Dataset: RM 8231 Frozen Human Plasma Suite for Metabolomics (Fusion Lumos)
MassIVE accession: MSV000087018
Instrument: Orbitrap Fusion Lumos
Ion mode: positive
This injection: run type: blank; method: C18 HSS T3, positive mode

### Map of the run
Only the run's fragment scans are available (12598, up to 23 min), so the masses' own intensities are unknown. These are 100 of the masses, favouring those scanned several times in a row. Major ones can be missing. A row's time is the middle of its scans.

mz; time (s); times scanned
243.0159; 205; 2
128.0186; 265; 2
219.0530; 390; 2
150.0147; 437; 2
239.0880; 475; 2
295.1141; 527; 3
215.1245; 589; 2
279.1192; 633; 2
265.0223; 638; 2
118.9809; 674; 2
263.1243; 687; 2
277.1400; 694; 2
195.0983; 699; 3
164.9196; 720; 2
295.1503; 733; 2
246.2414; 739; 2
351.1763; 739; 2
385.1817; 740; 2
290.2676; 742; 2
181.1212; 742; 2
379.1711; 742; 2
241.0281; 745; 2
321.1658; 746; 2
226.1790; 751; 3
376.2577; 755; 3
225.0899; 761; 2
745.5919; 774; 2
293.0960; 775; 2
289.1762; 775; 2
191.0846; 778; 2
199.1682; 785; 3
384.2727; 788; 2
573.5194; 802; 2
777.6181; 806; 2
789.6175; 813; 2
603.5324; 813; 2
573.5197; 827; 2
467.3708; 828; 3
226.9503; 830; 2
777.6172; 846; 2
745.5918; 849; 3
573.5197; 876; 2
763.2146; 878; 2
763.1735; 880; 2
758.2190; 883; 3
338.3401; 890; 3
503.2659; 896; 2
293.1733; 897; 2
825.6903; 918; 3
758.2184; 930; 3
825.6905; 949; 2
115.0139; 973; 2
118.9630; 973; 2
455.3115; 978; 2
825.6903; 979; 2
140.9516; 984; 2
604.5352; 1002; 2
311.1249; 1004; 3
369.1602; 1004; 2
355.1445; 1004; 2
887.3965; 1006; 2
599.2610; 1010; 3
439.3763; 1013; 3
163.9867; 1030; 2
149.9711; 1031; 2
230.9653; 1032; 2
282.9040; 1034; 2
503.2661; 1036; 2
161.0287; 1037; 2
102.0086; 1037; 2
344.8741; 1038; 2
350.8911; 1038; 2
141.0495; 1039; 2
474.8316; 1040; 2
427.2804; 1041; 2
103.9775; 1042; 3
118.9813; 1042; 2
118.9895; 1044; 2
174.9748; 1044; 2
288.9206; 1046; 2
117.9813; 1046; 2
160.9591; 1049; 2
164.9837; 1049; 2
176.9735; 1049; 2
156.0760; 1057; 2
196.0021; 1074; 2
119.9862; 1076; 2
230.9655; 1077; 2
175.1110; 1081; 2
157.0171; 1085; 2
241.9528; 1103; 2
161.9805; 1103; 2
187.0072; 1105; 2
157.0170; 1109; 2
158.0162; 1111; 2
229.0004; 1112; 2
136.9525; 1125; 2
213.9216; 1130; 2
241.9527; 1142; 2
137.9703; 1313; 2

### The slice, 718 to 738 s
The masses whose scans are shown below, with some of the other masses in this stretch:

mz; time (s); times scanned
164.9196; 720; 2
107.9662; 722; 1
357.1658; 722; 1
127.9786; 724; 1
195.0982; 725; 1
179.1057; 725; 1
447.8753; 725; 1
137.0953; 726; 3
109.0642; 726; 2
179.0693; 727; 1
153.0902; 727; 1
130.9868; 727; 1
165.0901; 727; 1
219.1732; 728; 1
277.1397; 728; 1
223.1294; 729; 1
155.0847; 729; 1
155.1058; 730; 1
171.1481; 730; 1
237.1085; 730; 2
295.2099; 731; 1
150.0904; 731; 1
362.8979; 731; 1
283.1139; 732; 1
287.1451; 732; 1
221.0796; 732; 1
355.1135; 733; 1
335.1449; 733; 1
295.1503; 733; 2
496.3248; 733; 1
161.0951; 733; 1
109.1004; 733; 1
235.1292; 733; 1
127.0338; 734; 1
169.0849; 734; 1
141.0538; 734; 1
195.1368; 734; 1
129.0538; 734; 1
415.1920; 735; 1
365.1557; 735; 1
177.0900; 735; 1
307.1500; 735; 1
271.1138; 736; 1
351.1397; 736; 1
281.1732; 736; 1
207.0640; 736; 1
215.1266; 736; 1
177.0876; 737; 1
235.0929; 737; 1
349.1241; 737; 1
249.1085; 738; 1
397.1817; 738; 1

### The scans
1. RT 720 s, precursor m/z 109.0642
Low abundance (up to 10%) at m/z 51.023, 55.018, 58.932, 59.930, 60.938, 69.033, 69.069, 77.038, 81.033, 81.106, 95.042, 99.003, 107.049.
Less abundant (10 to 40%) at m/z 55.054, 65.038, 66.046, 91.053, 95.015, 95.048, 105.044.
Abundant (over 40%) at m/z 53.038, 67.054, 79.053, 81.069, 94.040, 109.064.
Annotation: C7H9O+; most likely C7H8O as [M+H]+. No structure assigned. Confidence 0.97.
Annotated peaks:
53.038 = C4H5+ (loss of C3H4O)
55.018 = C3H3O+ (loss of C4H6)
55.054 = C4H7+ (loss of C3H2O)
65.038 = C5H5+ (loss of C2H4O)
67.054 = C5H7+ (loss of C2H2O)
69.033 = C4H5O+ (loss of C3H4)
77.038 = C6H5+ (loss of CH4O)
79.053 = C6H7+ (loss of CH2O)
81.033 = C5H5O+ (loss of C2H4)
81.069 = C6H9+ (loss of CO)
91.053 = C7H7+ (loss of H2O)
94.040 = C6H6O+•
95.048 = C6H7O+ (loss of CH2)
109.064 = precursor

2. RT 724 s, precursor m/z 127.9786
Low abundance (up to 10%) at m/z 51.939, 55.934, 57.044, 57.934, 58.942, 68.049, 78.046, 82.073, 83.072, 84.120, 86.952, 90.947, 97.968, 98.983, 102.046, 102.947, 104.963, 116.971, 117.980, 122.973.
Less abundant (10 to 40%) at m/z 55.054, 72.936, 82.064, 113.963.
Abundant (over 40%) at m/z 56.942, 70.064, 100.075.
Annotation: No confident match or formula.

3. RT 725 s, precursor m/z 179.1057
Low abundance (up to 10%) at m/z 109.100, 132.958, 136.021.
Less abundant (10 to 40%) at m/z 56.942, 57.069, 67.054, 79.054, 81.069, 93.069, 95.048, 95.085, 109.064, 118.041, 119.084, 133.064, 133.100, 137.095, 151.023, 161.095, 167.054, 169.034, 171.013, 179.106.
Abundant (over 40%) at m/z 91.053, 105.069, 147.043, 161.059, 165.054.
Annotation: The ion is C11H15O2+. Possibly formed in the source. Confidence 1.00.
Annotated peaks:
57.069 = C4H9+ (loss of C7H6O2)
67.054 = C5H7+ (loss of C6H8O2)
79.054 = C6H7+ (loss of C5H8O2)
81.069 = C6H9+ (loss of C5H6O2)
91.053 = C7H7+ (loss of C4H8O2)
93.069 = C7H9+ (loss of C4H6O2)
95.048 = C6H7O+ (loss of C5H8O)
95.085 = C7H11+ (loss of C4H4O2)
105.069 = C8H9+ (loss of C3H6O2)
109.064 = C7H9O+ (loss of C4H6O)
109.100 = C8H13+ (loss of C3H2O2)
118.041 = C8H6O+•
119.084 = C9H11+ (loss of C2H4O2)
133.064 = C9H9O+ (loss of C2H6O)
133.100 = C10H13+ (loss of CH2O2)
137.095 = C9H13O+ (loss of C2H2O)
161.095 = C11H13O+ (loss of H2O)
179.106 = precursor

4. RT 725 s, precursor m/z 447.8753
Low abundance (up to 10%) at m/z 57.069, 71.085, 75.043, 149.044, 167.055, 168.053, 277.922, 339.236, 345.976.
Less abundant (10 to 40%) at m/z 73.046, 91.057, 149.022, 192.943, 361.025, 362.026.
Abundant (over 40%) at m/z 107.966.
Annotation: By mass alone: 71.085 C5H11+, 57.069 C4H9+.

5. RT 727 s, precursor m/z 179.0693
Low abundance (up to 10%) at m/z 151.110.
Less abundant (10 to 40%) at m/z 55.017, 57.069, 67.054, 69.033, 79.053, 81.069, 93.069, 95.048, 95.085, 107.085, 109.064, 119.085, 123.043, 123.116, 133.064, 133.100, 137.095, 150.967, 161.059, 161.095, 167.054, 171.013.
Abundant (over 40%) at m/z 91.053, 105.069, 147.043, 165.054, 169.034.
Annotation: The ion is C10H11O3+. Confidence 1.00.
Annotated peaks:
55.017 = C3H3O+ (loss of C7H8O2)
67.054 = C5H7+ (loss of C5H4O3)
69.033 = C4H5O+ (loss of C6H6O2)
79.053 = C6H7+ (loss of C4H4O3)
81.069 = C6H9+ (loss of C4H2O3)
91.053 = C7H7+ (loss of C3H4O3)
93.069 = C7H9+ (loss of C3H2O3)
95.048 = C6H7O+ (loss of C4H4O2)
95.085 = C7H11+ (loss of C3O3)
105.069 = C8H9+ (loss of C2H2O3)
107.085 = C8H11+ (loss of C2O3)
109.064 = C7H9O+ (loss of C3H2O2)
123.043 = C7H7O2+ (loss of C3H4O)
133.064 = C9H9O+ (loss of CH2O2)
147.043 = C9H7O2+ (loss of CH4O)
161.059 = C10H9O2+ (loss of H2O)
165.054 = C9H9O3+ (loss of CH2)

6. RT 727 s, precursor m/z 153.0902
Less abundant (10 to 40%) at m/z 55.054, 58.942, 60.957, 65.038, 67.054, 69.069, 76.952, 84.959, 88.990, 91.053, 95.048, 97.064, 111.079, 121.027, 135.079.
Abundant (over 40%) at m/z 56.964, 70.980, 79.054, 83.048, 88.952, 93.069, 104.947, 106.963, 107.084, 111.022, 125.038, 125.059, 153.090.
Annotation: C9H13O2+; most likely C9H12O2 as [M+H]+. No structure assigned.

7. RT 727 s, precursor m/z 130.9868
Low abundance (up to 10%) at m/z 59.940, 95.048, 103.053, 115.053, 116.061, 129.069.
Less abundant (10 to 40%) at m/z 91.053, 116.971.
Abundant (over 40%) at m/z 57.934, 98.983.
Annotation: Likely inorganic or metal-containing ion. Confidence 0.80.

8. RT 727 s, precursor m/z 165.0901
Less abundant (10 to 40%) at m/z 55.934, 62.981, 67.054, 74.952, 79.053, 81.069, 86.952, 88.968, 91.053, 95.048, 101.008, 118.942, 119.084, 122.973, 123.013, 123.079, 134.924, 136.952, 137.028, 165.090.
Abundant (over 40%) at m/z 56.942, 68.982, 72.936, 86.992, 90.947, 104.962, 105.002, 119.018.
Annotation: Best ion formula, uncertain: C10H13O2+. Much of the strong signal is not assigned to this ion.

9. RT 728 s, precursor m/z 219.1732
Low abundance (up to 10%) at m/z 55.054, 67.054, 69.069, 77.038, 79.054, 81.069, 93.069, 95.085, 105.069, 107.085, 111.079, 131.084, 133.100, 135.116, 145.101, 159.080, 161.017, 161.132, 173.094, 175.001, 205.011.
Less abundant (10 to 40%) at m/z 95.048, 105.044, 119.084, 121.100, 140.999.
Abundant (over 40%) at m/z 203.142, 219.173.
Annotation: The ion is C15H23O+. Confidence 1.00.
Candidates, with the chance of each:
3,5-Di-tert-butyl-4-hydroxybenzyl alcohol, CC(C)(C)c1cc(CO)cc(C(C)(C)C)c1O as [M+H-H2O]+ 19%
Muurolladie-3-One, CC1=CC2C(CC1=O)C(C)=CCC2C(C)C as [M+H]+ 4%
not listed 77%
Annotated peaks:
55.054 = C4H7+ (loss of C11H16O)
67.054 = C5H7+ (loss of C10H16O)
69.069 = C5H9+ (loss of C10H14O)
77.038 = C6H5+ (loss of C9H18O)
79.054 = C6H7+ (loss of C9H16O)
81.069 = C6H9+ (loss of C9H14O)
93.069 = C7H9+ (loss of C8H14O)
95.048 = C6H7O+ (loss of C9H16)
95.085 = C7H11+ (loss of C8H12O)
105.069 = C8H9+ (loss of C7H14O)
107.085 = C8H11+ (loss of C7H12O)
111.079 = C7H11O+ (loss of C8H12)
119.084 = C9H11+ (loss of C6H12O)
121.100 = C9H13+ (loss of C6H10O)
131.084 = C10H11+ (loss of C5H12O)
133.100 = C10H13+ (loss of C5H10O)
135.116 = C10H15+ (loss of C5H8O)
145.101 = C11H13+ (loss of C4H10O)
161.132 = C12H17+ (loss of C3H6O)
203.142 = C14H19O+ (loss of CH4)
219.173 = precursor

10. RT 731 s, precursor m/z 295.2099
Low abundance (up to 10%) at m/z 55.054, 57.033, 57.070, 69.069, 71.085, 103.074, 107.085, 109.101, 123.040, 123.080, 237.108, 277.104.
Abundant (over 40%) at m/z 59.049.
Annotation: C14H31O6+; most likely C14H30O6 as [M+H]+. No structure assigned. Confidence 0.97.
Candidates for C14H30O6 [M+H]+, with the chance of each:
1,4-bis[2-(2-methoxyethoxy)ethoxy]butane, COCCOCCOCCCCOCCOCCOC 6%
CC(O)COC(C)COCCOCC(C)OCC(C)O 5%
not listed 89%
Annotated peaks:
57.033 = C3H5O+
59.049 = C3H7O+
103.074 = C5H11O2+ (loss of C9H20O4)
123.080 = C8H11O+

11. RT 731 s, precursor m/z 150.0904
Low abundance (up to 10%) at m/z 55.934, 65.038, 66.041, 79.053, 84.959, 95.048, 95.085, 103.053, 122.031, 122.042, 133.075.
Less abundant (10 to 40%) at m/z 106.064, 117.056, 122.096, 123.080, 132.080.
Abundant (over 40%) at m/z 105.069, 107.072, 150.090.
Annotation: C9H12NO+; most likely C9H11NO as [M+H]+. No structure assigned. Confidence 0.95.
Candidates for C9H11NO [M+H]+, with the chance of each:
N-(2,6-dimethylphenyl)formamide, Cc1cccc(C)c1NC=O 7%
N-(2,4-Dimethylphenyl)formamide, Cc1ccc(NC=O)c(C)c1 7%
not listed 86%
Annotated peaks:
79.053 = C6H7+ (loss of C3H5NO)
105.069 = C8H9+ (loss of CH3NO)
106.064 = C7H8N+ (loss of C2H4O)
107.072 = C7H9N+•
117.056 = C8H7N+•
122.096 = C8H12N+ (loss of CO)
123.080 = C8H11O+ (loss of HCN)
132.080 = C9H10N+ (loss of H2O)
150.090 = precursor

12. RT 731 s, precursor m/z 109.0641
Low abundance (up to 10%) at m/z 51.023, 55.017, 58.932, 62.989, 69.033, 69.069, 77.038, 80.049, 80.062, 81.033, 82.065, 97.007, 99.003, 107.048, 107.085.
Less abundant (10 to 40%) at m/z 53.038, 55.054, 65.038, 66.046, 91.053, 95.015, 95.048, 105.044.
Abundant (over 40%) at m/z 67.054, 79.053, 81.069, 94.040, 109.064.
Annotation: The ion is C7H9O+. Confidence 1.00.
Annotated peaks:
53.038 = C4H5+ (loss of C3H4O)
55.017 = C3H3O+ (loss of C4H6)
55.054 = C4H7+ (loss of C3H2O)
65.038 = C5H5+ (loss of C2H4O)
67.054 = C5H7+ (loss of C2H2O)
69.033 = C4H5O+ (loss of C3H4)
79.053 = C6H7+ (loss of CH2O)
81.033 = C5H5O+ (loss of C2H4)
81.069 = C6H9+ (loss of CO)
91.053 = C7H7+ (loss of H2O)
94.040 = C6H6O+•
95.048 = C6H7O+ (loss of CH2)
109.064 = precursor

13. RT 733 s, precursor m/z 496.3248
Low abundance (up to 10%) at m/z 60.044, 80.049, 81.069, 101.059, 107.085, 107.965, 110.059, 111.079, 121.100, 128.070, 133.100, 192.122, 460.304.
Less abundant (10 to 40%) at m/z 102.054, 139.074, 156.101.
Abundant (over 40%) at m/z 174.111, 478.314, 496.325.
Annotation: The ion is C27H46NO7+. Confidence 0.93.
Annotated peaks:
60.044 = C2H6NO+
80.049 = C5H6N+
81.069 = C6H9+
101.059 = C5H9O2+
102.054 = C4H8NO2+
107.085 = C8H11+
110.059 = C6H8NO+
111.079 = C7H11O+
121.100 = C9H13+
128.070 = C6H10NO2+
133.100 = C10H13+
139.074 = C8H11O2+
156.101 = C8H14NO2+
174.111 = C8H16NO3+
192.122 = C8H18NO4+
460.304 = C27H42NO5+ (loss of 2 H2O)
478.314 = C27H44NO6+ (loss of H2O)
496.325 = precursor

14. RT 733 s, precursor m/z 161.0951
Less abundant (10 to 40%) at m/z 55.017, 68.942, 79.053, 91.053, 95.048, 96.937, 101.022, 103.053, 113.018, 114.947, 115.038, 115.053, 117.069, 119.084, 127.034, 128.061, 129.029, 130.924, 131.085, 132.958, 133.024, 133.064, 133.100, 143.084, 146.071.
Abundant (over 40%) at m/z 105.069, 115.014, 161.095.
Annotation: Best ion formula, uncertain: C11H13O+. A better scan would help confirm this. Confidence 0.88.
Annotated peaks:
55.017 = C3H3O+ (loss of C8H10)
79.053 = C6H7+ (loss of C5H6O)
91.053 = C7H7+ (loss of C4H6O)
95.048 = C6H7O+ (loss of C5H6)
103.053 = C8H7+ (loss of C3H6O)
105.069 = C8H9+ (loss of C3H4O)
115.053 = C9H7+ (loss of C2H6O)
117.069 = C9H9+ (loss of C2H4O)
119.084 = C9H11+ (loss of C2H2O)
128.061 = C10H8+•
131.085 = C10H11+ (loss of CH2O)
133.064 = C9H9O+ (loss of C2H4)
133.100 = C10H13+ (loss of CO)
143.084 = C11H11+ (loss of H2O)
146.071 = C10H10O+•
161.095 = precursor

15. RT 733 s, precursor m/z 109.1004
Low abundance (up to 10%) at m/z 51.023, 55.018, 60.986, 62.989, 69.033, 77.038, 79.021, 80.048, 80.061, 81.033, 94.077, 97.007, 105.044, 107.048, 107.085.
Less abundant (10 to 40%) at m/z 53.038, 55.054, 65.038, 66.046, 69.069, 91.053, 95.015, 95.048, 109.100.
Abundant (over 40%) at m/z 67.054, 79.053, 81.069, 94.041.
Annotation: The ion is C8H13+. Confidence 0.99.
Annotated peaks:
53.038 = C4H5+ (loss of C4H8)
55.054 = C4H7+ (loss of C4H6)
65.038 = C5H5+ (loss of C3H8)
67.054 = C5H7+ (loss of C3H6)
69.069 = C5H9+ (loss of C3H4)
79.053 = C6H7+ (loss of C2H6)
81.069 = C6H9+ (loss of C2H4)
109.100 = precursor

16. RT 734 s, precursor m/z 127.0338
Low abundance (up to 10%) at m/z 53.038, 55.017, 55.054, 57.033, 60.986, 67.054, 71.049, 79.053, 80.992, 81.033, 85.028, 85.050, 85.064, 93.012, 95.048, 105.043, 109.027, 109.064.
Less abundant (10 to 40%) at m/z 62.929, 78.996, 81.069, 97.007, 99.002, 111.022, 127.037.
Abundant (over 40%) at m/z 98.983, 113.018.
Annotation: Mass differences fit C2H4 to 99.002. By mass alone: 53.038 C4H5+.

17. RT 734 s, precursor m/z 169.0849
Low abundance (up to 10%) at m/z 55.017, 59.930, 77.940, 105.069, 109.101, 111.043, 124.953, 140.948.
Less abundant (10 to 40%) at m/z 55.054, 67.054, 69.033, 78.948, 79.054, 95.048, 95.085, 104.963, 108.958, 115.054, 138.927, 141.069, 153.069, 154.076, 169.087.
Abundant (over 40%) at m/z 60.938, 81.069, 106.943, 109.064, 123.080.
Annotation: C9H13O3+; most likely C9H12O3 as [M+H]+. No structure assigned. Confidence 0.71.
Annotated peaks:
55.017 = C3H3O+ (loss of C6H10O2)
55.054 = C4H7+ (loss of C5H6O3)
67.054 = C5H7+ (loss of C4H6O3)
69.033 = C4H5O+ (loss of C5H8O2)
79.054 = C6H7+ (loss of C3H6O3)
81.069 = C6H9+ (loss of C3H4O3)
95.048 = C6H7O+ (loss of C3H6O2)
95.085 = C7H11+ (loss of C2H2O3)
105.069 = C8H9+ (loss of CH2O2 + H2O)
109.064 = C7H9O+ (loss of C2H4O2)
111.043 = C6H7O2+ (loss of C3H6O)
115.054 = C9H7+ (loss of 3 H2O)
123.080 = C8H11O+ (loss of CH2O2)

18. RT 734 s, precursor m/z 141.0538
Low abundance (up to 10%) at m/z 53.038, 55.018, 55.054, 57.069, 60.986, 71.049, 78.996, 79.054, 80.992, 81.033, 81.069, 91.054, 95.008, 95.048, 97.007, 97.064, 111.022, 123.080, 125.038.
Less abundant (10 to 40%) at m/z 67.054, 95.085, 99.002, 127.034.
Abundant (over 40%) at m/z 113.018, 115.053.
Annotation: Mass differences fit C2H2O3 to 67.054. By mass alone: 81.069 C6H9+, 71.049 C4H7O+, 67.054 C5H7+, 55.054 C4H7+.

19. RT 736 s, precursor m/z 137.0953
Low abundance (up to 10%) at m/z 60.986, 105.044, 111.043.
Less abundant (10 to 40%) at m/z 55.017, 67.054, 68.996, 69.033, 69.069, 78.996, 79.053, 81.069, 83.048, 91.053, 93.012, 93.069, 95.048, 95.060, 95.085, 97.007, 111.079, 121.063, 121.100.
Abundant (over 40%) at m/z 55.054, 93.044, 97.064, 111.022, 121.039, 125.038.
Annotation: The ion is C9H13O+. Much of the strong signal is not assigned to this ion.

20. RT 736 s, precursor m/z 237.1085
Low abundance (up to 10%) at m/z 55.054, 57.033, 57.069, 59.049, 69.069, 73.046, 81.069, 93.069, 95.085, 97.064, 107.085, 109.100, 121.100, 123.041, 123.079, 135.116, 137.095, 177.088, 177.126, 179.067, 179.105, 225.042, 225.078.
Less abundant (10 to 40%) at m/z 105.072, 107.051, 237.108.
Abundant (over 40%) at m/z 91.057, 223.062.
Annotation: Likely siloxane background ion. Confidence 0.95.

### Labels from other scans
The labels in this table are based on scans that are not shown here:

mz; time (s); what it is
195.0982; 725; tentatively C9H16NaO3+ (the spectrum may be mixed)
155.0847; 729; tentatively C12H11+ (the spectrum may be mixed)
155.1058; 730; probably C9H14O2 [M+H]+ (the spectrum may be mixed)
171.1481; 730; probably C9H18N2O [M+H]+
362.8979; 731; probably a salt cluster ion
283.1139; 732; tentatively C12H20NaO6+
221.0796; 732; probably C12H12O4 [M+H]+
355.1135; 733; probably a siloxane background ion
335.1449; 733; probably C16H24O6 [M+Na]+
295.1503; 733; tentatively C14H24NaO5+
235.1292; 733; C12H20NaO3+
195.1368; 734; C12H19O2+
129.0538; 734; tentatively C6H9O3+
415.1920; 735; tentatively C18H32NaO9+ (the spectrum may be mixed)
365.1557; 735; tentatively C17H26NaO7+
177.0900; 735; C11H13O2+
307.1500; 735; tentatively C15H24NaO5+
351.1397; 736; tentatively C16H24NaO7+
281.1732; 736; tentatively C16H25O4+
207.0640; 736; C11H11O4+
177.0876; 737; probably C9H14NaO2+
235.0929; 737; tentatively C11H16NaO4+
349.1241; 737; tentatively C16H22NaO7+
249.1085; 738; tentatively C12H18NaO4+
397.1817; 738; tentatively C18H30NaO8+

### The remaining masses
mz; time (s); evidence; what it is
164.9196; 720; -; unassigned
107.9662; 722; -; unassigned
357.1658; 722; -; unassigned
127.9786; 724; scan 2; unassigned
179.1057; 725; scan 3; C11H15O2+
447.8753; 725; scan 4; unassigned
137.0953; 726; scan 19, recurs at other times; probably C9H13O+ (the spectrum may be mixed) (perhaps background, or a peak's tail)
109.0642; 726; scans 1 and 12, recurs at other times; probably C7H8O [M+H]+ (perhaps background, or a peak's tail)
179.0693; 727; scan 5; C10H11O3+
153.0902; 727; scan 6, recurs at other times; probably C9H12O2 [M+H]+ (perhaps background, or a peak's tail)
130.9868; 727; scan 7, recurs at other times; probably an inorganic or metal-containing ion (perhaps background, or a peak's tail)
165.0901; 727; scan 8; tentatively C10H13O2+ (the spectrum may be mixed)
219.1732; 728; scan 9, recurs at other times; C15H23O+ (perhaps background, or a peak's tail)
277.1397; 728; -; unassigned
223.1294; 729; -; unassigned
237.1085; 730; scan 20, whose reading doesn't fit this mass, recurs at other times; unassigned (perhaps background, or a peak's tail)
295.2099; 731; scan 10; probably C14H30O6 [M+H]+
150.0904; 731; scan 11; probably C9H11NO [M+H]+
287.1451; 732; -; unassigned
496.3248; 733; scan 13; C27H46NO7+
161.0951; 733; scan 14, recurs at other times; tentatively C11H13O+ (perhaps background, or a peak's tail)
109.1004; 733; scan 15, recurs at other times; C8H13+ (perhaps background, or a peak's tail)
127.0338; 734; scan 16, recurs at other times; unassigned (perhaps background, or a peak's tail)
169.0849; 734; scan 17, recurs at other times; probably C9H12O3 [M+H]+ (perhaps background, or a peak's tail)
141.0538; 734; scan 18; unassigned
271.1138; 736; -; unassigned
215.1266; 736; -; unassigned